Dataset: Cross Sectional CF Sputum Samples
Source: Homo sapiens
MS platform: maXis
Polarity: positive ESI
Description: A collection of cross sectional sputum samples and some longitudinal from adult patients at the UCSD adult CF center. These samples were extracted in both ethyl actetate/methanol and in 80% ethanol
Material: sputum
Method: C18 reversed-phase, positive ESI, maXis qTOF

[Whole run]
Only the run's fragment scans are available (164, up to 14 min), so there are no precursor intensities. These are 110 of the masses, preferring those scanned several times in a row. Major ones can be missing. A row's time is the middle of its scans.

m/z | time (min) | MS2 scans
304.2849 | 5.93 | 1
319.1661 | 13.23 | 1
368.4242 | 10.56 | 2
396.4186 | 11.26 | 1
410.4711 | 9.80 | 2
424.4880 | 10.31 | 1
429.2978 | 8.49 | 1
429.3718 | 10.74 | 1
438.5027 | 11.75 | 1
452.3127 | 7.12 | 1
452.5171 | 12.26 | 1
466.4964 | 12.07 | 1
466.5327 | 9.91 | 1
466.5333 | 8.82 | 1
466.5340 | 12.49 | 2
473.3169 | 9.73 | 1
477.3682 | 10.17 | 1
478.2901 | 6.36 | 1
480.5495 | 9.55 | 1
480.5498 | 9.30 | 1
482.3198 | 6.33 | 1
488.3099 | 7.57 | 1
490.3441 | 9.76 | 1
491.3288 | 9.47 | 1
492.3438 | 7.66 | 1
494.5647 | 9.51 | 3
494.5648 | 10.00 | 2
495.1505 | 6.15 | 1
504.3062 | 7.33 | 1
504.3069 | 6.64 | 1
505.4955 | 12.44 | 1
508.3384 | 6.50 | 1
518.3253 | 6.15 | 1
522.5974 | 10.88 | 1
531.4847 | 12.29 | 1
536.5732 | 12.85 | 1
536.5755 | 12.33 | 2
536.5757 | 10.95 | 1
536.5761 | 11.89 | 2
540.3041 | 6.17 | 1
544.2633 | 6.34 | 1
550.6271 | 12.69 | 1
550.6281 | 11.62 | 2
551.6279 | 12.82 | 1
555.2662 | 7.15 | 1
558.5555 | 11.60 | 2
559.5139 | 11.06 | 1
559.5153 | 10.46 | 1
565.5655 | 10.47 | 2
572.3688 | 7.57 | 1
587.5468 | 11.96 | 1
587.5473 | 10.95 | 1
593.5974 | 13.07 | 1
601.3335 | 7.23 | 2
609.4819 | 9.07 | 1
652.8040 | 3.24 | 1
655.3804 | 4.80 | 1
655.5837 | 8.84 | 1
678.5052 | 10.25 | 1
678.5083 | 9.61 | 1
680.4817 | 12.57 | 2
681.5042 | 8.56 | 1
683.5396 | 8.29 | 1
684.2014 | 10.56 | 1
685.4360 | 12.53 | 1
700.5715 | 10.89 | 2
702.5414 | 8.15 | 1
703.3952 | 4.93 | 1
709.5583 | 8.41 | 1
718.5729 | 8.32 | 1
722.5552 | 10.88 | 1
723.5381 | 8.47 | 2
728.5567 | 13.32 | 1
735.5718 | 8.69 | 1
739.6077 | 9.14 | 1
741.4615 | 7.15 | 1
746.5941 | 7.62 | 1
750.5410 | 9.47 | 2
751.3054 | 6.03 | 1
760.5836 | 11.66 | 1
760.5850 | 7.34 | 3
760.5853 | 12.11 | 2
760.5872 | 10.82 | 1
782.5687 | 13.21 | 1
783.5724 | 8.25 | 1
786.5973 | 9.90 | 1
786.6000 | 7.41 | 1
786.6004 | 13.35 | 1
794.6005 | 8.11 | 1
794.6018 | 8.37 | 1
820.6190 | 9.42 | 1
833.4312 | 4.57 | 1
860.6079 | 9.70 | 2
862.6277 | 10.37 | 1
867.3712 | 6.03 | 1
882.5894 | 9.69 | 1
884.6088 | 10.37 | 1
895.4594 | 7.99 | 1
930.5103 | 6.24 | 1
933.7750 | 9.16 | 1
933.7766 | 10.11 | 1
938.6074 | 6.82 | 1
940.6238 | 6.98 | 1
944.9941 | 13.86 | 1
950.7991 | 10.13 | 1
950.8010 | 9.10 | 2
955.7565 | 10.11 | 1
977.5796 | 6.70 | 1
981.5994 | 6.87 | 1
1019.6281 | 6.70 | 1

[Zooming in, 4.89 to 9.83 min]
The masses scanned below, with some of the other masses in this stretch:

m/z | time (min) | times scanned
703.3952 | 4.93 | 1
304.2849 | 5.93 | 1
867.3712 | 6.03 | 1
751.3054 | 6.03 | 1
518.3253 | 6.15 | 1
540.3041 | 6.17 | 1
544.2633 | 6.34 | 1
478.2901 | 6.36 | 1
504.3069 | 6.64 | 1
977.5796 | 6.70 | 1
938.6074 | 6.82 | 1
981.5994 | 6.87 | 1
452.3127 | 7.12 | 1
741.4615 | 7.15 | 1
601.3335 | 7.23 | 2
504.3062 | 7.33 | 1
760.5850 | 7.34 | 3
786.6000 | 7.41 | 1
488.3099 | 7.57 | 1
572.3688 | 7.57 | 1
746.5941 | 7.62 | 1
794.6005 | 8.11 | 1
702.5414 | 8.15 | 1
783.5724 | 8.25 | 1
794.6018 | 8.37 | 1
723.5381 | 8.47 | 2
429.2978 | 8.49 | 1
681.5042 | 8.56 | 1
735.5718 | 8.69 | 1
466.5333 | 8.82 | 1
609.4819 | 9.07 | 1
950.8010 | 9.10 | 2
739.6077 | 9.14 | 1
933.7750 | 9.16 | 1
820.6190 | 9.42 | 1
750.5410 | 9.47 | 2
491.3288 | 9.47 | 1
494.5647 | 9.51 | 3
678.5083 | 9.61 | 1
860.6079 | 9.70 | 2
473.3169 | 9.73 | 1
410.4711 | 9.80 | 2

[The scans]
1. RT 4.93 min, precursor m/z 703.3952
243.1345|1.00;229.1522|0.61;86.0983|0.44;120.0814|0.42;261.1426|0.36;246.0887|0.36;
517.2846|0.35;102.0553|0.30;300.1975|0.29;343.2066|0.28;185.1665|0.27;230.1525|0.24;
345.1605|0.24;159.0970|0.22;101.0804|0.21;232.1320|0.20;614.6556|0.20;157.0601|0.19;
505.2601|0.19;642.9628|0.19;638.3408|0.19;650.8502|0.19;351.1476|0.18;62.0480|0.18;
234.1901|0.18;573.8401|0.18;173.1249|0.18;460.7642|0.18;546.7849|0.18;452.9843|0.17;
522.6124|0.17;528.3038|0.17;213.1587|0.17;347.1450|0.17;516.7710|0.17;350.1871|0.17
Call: Small ions: 157.0601 C6H9N2O3+, 120.0814 C8H10N+, 102.0553 C4H8NO2+. No formula scored well. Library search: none.

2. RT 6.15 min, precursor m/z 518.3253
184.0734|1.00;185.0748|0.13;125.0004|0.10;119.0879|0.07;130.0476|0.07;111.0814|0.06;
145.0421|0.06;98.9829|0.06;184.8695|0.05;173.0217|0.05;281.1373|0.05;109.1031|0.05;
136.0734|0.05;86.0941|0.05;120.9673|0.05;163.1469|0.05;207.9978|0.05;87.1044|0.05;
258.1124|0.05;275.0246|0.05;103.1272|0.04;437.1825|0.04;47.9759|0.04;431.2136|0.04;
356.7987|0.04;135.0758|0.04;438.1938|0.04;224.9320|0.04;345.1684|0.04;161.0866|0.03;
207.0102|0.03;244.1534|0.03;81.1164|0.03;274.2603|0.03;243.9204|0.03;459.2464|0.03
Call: Tentatively the lipid LPC 18:3 (C26H48NO7P, [M+H]+).
Fragment ions:
  111.0814 C7H11O+
  125.0004 C2H6O4P+
  173.0217 C3H10O6P+
  258.1124 C15H16NO3+

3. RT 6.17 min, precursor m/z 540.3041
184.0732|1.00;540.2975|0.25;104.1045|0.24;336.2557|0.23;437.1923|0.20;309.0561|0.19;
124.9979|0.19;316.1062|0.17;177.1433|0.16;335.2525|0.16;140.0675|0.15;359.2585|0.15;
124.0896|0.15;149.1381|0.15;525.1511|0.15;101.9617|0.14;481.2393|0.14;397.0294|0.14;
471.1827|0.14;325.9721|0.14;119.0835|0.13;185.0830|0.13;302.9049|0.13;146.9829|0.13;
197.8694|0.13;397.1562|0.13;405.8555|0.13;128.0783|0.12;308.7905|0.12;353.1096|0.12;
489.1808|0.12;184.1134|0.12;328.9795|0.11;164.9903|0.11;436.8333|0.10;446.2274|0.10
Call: Comes out with scan 2, and together they fit one molecule, C26H48NO7P, as [M+H]+ there and [M+Na]+ here. So this ion is probably C26H48NNaO7P+.

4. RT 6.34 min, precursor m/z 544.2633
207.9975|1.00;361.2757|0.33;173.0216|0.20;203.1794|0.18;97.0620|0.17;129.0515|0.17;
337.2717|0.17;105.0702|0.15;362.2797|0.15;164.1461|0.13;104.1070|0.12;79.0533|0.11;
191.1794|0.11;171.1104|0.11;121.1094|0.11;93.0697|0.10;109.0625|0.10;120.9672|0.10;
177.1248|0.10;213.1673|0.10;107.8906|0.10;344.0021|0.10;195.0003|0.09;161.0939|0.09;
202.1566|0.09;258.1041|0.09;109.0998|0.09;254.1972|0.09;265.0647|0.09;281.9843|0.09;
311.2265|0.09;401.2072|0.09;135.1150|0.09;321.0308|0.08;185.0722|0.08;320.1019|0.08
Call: Small ions: 105.0702 C8H9+, 104.1070 C5H14NO+, 93.0697 C7H9+. No formula scored well. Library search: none.

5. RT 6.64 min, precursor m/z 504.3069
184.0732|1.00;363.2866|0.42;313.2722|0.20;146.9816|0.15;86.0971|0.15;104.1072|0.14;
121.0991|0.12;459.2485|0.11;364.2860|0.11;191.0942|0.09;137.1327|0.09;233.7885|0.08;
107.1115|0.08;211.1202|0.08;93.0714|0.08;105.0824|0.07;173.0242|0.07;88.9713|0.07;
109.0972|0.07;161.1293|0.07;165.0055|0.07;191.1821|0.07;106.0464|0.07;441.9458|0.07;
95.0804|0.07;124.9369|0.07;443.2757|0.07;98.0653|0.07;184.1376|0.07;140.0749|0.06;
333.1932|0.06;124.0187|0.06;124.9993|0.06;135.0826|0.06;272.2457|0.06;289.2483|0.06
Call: Ion formula probably C25H47NO7P+.
Fragment ions:
  86.0971 C5H12N+
  104.1072 C5H14NO+
  124.9993 C2H6O4P+
  137.1327 C10H17+
  313.2722 C19H37O3+
  364.2860 C22H38NO3+
  459.2485 C23H40O7P+ loss of C2H7N

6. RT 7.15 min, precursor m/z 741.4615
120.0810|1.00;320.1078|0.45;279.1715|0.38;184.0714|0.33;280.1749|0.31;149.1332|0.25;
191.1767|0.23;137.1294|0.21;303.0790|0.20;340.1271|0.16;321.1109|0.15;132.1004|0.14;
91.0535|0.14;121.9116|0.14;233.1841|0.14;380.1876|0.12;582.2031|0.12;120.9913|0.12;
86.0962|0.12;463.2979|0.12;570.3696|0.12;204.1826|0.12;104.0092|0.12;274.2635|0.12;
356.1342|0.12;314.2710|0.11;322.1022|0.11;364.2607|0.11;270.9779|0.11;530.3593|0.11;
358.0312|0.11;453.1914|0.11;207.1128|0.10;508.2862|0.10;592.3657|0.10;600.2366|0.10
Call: Small ions: 149.1332 C11H17+, 120.0810 C8H10N+, 86.0962 C5H12N+. No formula scored well. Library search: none.

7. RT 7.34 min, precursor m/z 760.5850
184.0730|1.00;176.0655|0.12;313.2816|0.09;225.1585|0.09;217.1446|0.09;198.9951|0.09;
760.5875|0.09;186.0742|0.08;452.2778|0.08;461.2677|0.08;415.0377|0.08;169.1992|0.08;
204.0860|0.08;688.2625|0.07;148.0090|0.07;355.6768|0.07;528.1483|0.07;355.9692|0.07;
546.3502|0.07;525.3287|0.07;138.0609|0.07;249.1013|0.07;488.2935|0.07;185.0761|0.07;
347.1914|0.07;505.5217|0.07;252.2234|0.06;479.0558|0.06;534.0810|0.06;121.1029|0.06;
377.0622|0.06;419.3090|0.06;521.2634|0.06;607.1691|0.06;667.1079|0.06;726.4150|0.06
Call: Lipid: PC 34:1 (C42H82NO8P, [M+H]+).
Fragment ions:
  204.0860 C8H14NO5+
  217.1446 C11H21O4+
  452.2778 C21H43NO7P+
  461.2677 C23H42O7P+
  760.5875 precursor

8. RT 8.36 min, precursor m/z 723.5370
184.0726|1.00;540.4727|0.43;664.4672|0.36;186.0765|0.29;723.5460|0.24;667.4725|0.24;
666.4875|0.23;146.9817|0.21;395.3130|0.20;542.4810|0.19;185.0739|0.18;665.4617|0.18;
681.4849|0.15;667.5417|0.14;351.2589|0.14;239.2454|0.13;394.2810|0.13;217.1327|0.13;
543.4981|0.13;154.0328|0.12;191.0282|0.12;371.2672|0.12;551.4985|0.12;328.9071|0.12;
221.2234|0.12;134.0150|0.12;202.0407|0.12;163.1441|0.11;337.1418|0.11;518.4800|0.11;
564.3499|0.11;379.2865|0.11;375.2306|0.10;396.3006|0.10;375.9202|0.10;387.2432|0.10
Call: Ion formula probably C39H77N2NaO6P+. A better scan would help confirm this.
Fragment ions:
  146.9817 C2H5NaO4P+
  163.1441 C7H19N2O2+
  664.4672 C36H68NNaO6P+ loss of C3H9N
  665.4617 C35H67N2NaO6P+ loss of C4H10
  667.5417 C38H77NaO5P+ loss of CN2O
  723.5460 precursor

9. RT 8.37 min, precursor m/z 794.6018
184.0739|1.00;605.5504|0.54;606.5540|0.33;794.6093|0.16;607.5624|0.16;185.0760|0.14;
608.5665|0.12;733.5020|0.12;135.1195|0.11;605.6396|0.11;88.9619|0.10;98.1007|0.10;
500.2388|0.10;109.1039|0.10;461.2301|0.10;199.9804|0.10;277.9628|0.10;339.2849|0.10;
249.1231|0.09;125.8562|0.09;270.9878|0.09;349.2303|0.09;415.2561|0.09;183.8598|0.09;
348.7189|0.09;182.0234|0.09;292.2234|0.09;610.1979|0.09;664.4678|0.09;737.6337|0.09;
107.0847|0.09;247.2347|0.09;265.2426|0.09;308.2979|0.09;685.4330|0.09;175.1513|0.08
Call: Lipid: PC O-38:5 (C46H84NO7P, [M+H]+).
Fragment ions:
  107.0847 C8H11+
  605.5504 C39H73O4+
  606.5540 C35H77NO4P+
  607.5624 C39H75O4+
  664.4678 C38H67NO6P+
  794.6093 precursor

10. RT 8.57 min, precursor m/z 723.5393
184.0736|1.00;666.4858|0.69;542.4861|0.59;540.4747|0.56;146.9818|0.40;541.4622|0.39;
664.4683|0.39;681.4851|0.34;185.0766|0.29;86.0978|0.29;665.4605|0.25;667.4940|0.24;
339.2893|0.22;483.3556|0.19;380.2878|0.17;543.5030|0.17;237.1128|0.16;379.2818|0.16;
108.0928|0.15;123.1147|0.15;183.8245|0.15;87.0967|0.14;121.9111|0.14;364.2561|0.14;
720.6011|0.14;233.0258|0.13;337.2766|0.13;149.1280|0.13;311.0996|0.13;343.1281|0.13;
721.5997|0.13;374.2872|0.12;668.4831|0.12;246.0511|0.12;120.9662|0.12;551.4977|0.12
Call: Neutral losses: C3H9N to 664.4683. Small ions: 149.1280 C6H17N2O2+. Candidate ion formulas, none certain: C39H77N2NaO6P+ 0.09. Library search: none.

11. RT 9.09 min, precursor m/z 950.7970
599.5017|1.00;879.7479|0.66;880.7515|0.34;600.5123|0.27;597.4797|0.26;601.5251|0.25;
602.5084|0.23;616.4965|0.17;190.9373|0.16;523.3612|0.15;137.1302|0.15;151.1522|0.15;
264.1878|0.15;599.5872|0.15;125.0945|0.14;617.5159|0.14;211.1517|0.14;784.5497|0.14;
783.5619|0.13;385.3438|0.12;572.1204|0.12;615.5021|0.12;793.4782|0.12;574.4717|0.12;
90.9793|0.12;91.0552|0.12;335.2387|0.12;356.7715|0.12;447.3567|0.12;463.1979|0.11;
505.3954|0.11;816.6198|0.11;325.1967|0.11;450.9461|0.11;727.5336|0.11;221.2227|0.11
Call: Ion formula probably C57H108NO9+. A better scan would help confirm this.

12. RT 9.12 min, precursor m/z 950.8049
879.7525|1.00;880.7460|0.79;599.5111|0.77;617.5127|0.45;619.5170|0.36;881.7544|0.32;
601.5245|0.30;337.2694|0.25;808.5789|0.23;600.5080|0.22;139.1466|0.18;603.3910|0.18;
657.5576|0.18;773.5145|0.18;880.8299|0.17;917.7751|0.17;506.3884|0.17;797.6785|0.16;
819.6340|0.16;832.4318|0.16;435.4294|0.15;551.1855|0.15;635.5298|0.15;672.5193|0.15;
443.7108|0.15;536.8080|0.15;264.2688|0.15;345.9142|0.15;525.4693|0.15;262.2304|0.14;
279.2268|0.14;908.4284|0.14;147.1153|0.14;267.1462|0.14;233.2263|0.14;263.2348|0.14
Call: Ion formula probably C57H108NO9+.
Fragment ions:
  233.2263 C17H29+
  262.2304 C18H30O+•
  264.2688 C18H34N+
  267.1462 C14H21NO4+•
  506.3884 C38H50+•
  600.5080 C39H68O4+•
  617.5127 C39H69O5+
  879.7525 C53H101NO8+•
  880.7460 C57H100O6+•

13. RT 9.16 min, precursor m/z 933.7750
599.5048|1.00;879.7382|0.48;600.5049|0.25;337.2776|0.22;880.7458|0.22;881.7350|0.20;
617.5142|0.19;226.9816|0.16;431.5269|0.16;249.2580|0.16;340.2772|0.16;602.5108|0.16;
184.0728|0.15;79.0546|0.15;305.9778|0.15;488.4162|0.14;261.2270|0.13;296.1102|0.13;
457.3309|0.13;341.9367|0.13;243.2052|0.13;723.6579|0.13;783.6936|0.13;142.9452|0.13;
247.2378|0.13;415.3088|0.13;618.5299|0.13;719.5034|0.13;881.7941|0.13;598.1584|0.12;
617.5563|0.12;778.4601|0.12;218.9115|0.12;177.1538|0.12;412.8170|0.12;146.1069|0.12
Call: Ion formula probably C57H105O9+.

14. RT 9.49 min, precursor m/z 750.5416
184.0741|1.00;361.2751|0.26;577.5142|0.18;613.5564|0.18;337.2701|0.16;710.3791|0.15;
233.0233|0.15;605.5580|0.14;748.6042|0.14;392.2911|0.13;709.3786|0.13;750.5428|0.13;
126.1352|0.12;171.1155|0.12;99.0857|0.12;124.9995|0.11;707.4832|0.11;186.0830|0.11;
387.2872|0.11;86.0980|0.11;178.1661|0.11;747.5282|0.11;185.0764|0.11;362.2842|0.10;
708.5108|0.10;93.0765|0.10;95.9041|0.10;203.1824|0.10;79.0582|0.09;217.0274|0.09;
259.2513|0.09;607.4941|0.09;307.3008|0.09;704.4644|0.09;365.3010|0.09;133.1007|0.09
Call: Ion formula probably C43H77NO7P+.
Fragment ions:
  124.9995 C2H6O4P+
  133.1007 C10H13+
  307.3008 C21H39O+
  361.2751 C23H37O3+
  387.2872 C25H39O3+
  392.2911 C20H43NO4P+
  613.5564 C41H73O3+
  707.4832 C40H70NO7P+•
  708.5108 C41H73O7P+•
  750.5428 precursor

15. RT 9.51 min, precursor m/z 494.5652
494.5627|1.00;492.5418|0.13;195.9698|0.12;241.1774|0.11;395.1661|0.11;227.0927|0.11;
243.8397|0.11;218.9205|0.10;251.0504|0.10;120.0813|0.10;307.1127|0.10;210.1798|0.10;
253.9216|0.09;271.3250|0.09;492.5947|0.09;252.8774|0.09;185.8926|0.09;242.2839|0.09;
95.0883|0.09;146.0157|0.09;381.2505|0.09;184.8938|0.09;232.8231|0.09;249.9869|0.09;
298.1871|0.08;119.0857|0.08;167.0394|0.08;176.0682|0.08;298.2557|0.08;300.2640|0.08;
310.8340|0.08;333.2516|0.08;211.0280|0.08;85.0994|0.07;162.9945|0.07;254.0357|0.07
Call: Ion formula probably C34H72N+.

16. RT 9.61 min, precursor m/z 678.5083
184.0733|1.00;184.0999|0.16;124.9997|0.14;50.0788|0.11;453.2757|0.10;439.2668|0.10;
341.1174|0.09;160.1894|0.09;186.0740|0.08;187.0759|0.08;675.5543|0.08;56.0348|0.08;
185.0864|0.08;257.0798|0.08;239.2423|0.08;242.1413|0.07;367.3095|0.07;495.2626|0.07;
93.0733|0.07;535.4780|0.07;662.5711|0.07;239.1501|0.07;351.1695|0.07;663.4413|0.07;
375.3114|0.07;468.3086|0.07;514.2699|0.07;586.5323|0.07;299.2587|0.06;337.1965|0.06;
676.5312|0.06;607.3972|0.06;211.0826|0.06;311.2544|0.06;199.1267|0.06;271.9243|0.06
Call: phosphatidylcholine; PC 28:0; C36H72NO8P; [M+H]+. Only the total of carbons and double bonds is known.
Fragment ions:
  124.9997 C2H6O4P+
  187.0759 C12H11O2+
  299.2587 C18H35O3+
  351.1695 C19H28O4P+
  375.3114 C21H43O5+
  468.3086 C22H47NO7P+

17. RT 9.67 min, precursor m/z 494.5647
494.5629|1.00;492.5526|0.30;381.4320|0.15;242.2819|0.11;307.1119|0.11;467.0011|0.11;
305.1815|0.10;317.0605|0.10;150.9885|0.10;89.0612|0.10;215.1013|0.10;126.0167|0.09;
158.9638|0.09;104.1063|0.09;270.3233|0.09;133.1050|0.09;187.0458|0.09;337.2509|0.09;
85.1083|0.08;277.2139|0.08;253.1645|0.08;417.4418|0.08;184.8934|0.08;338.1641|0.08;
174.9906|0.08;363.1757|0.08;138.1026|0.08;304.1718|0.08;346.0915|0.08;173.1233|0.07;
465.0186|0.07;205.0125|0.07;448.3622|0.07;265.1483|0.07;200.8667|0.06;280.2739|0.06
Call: Ion formula probably C34H72N+.

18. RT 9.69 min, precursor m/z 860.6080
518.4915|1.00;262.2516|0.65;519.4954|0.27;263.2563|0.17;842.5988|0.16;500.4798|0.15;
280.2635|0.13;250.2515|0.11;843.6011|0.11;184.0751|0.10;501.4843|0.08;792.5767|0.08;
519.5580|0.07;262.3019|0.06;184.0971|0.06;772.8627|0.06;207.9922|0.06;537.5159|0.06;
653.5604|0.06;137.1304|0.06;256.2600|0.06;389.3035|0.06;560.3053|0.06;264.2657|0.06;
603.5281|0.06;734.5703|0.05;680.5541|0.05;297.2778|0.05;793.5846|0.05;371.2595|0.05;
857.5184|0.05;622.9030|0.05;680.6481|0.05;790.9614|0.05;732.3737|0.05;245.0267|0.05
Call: Tentatively the lipid Hex2Cer 34:2;O2 (C46H85NO13, [M+H]+).
Fragment ions:
  184.0971 C9H14NO3+
  250.2515 C17H32N+
  262.2516 C18H32N+
  280.2635 C18H34NO+
  297.2778 C19H37O2+
  371.2595 C24H35O3+
  389.3035 C25H41O3+
  501.4843 C31H65O4+
  518.4915 C34H64NO2+
  560.3053 C27H46NO11+
  842.5988 C46H84NO12+ loss of H2O
  843.6011 C46H85NO12+•

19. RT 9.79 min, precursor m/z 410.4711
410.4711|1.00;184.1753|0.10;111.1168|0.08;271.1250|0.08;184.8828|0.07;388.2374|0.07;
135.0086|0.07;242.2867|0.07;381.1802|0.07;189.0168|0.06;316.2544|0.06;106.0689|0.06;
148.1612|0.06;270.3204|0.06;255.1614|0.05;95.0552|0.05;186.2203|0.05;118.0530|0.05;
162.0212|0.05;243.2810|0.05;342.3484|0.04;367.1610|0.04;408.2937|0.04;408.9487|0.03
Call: Ion formula probably C28H60N+. A better scan would help confirm this.

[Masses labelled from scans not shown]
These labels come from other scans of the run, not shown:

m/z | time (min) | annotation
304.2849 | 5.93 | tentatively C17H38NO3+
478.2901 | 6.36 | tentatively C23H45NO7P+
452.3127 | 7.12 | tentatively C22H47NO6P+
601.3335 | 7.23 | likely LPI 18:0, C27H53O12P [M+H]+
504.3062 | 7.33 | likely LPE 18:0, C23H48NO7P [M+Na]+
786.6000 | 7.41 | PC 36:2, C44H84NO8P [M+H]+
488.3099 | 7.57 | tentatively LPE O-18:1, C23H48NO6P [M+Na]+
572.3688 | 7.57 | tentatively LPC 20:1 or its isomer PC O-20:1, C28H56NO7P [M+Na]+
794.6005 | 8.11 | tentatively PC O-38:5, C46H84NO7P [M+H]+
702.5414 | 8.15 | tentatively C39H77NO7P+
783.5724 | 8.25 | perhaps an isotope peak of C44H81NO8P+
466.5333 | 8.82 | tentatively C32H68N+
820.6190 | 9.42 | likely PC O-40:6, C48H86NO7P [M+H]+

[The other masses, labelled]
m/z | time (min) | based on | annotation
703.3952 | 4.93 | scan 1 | no label
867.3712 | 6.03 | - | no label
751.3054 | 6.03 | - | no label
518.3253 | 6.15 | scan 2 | tentatively LPC 18:3, C26H48NO7P [M+H]+
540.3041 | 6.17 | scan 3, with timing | probably [M+Na]+ of the molecule that gives 518.3253 (tentatively LPC 18:3)
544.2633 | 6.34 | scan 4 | no label
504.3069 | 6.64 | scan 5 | tentatively C25H47NO7P+
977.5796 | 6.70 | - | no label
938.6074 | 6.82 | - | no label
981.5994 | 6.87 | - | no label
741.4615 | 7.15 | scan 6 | no label
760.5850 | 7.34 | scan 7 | PC 34:1, C42H82NO8P [M+H]+
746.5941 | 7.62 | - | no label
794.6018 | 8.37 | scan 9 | PC O-38:5, C46H84NO7P [M+H]+
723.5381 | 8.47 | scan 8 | tentatively C39H77N2NaO6P+
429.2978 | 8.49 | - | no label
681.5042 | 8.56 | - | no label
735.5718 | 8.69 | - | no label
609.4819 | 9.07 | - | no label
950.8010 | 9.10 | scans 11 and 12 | tentatively C57H108NO9+
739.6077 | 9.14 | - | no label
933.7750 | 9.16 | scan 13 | tentatively C57H105O9+
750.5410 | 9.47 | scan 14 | tentatively C43H77NO7P+
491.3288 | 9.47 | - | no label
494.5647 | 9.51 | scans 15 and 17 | tentatively C34H72N+
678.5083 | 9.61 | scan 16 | PC 28:0, C36H72NO8P [M+H]+
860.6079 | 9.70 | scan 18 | tentatively Hex2Cer 34:2;O2, C46H85NO13 [M+H]+
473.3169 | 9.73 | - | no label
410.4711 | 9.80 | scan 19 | tentatively C28H60N+

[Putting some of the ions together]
- At 6.15 min, 2 masses probably come from one molecule, tentatively LPC 18:3 (C26H48NO7P): 518.3253 [M+H]+ and 540.3041 [M+Na]+.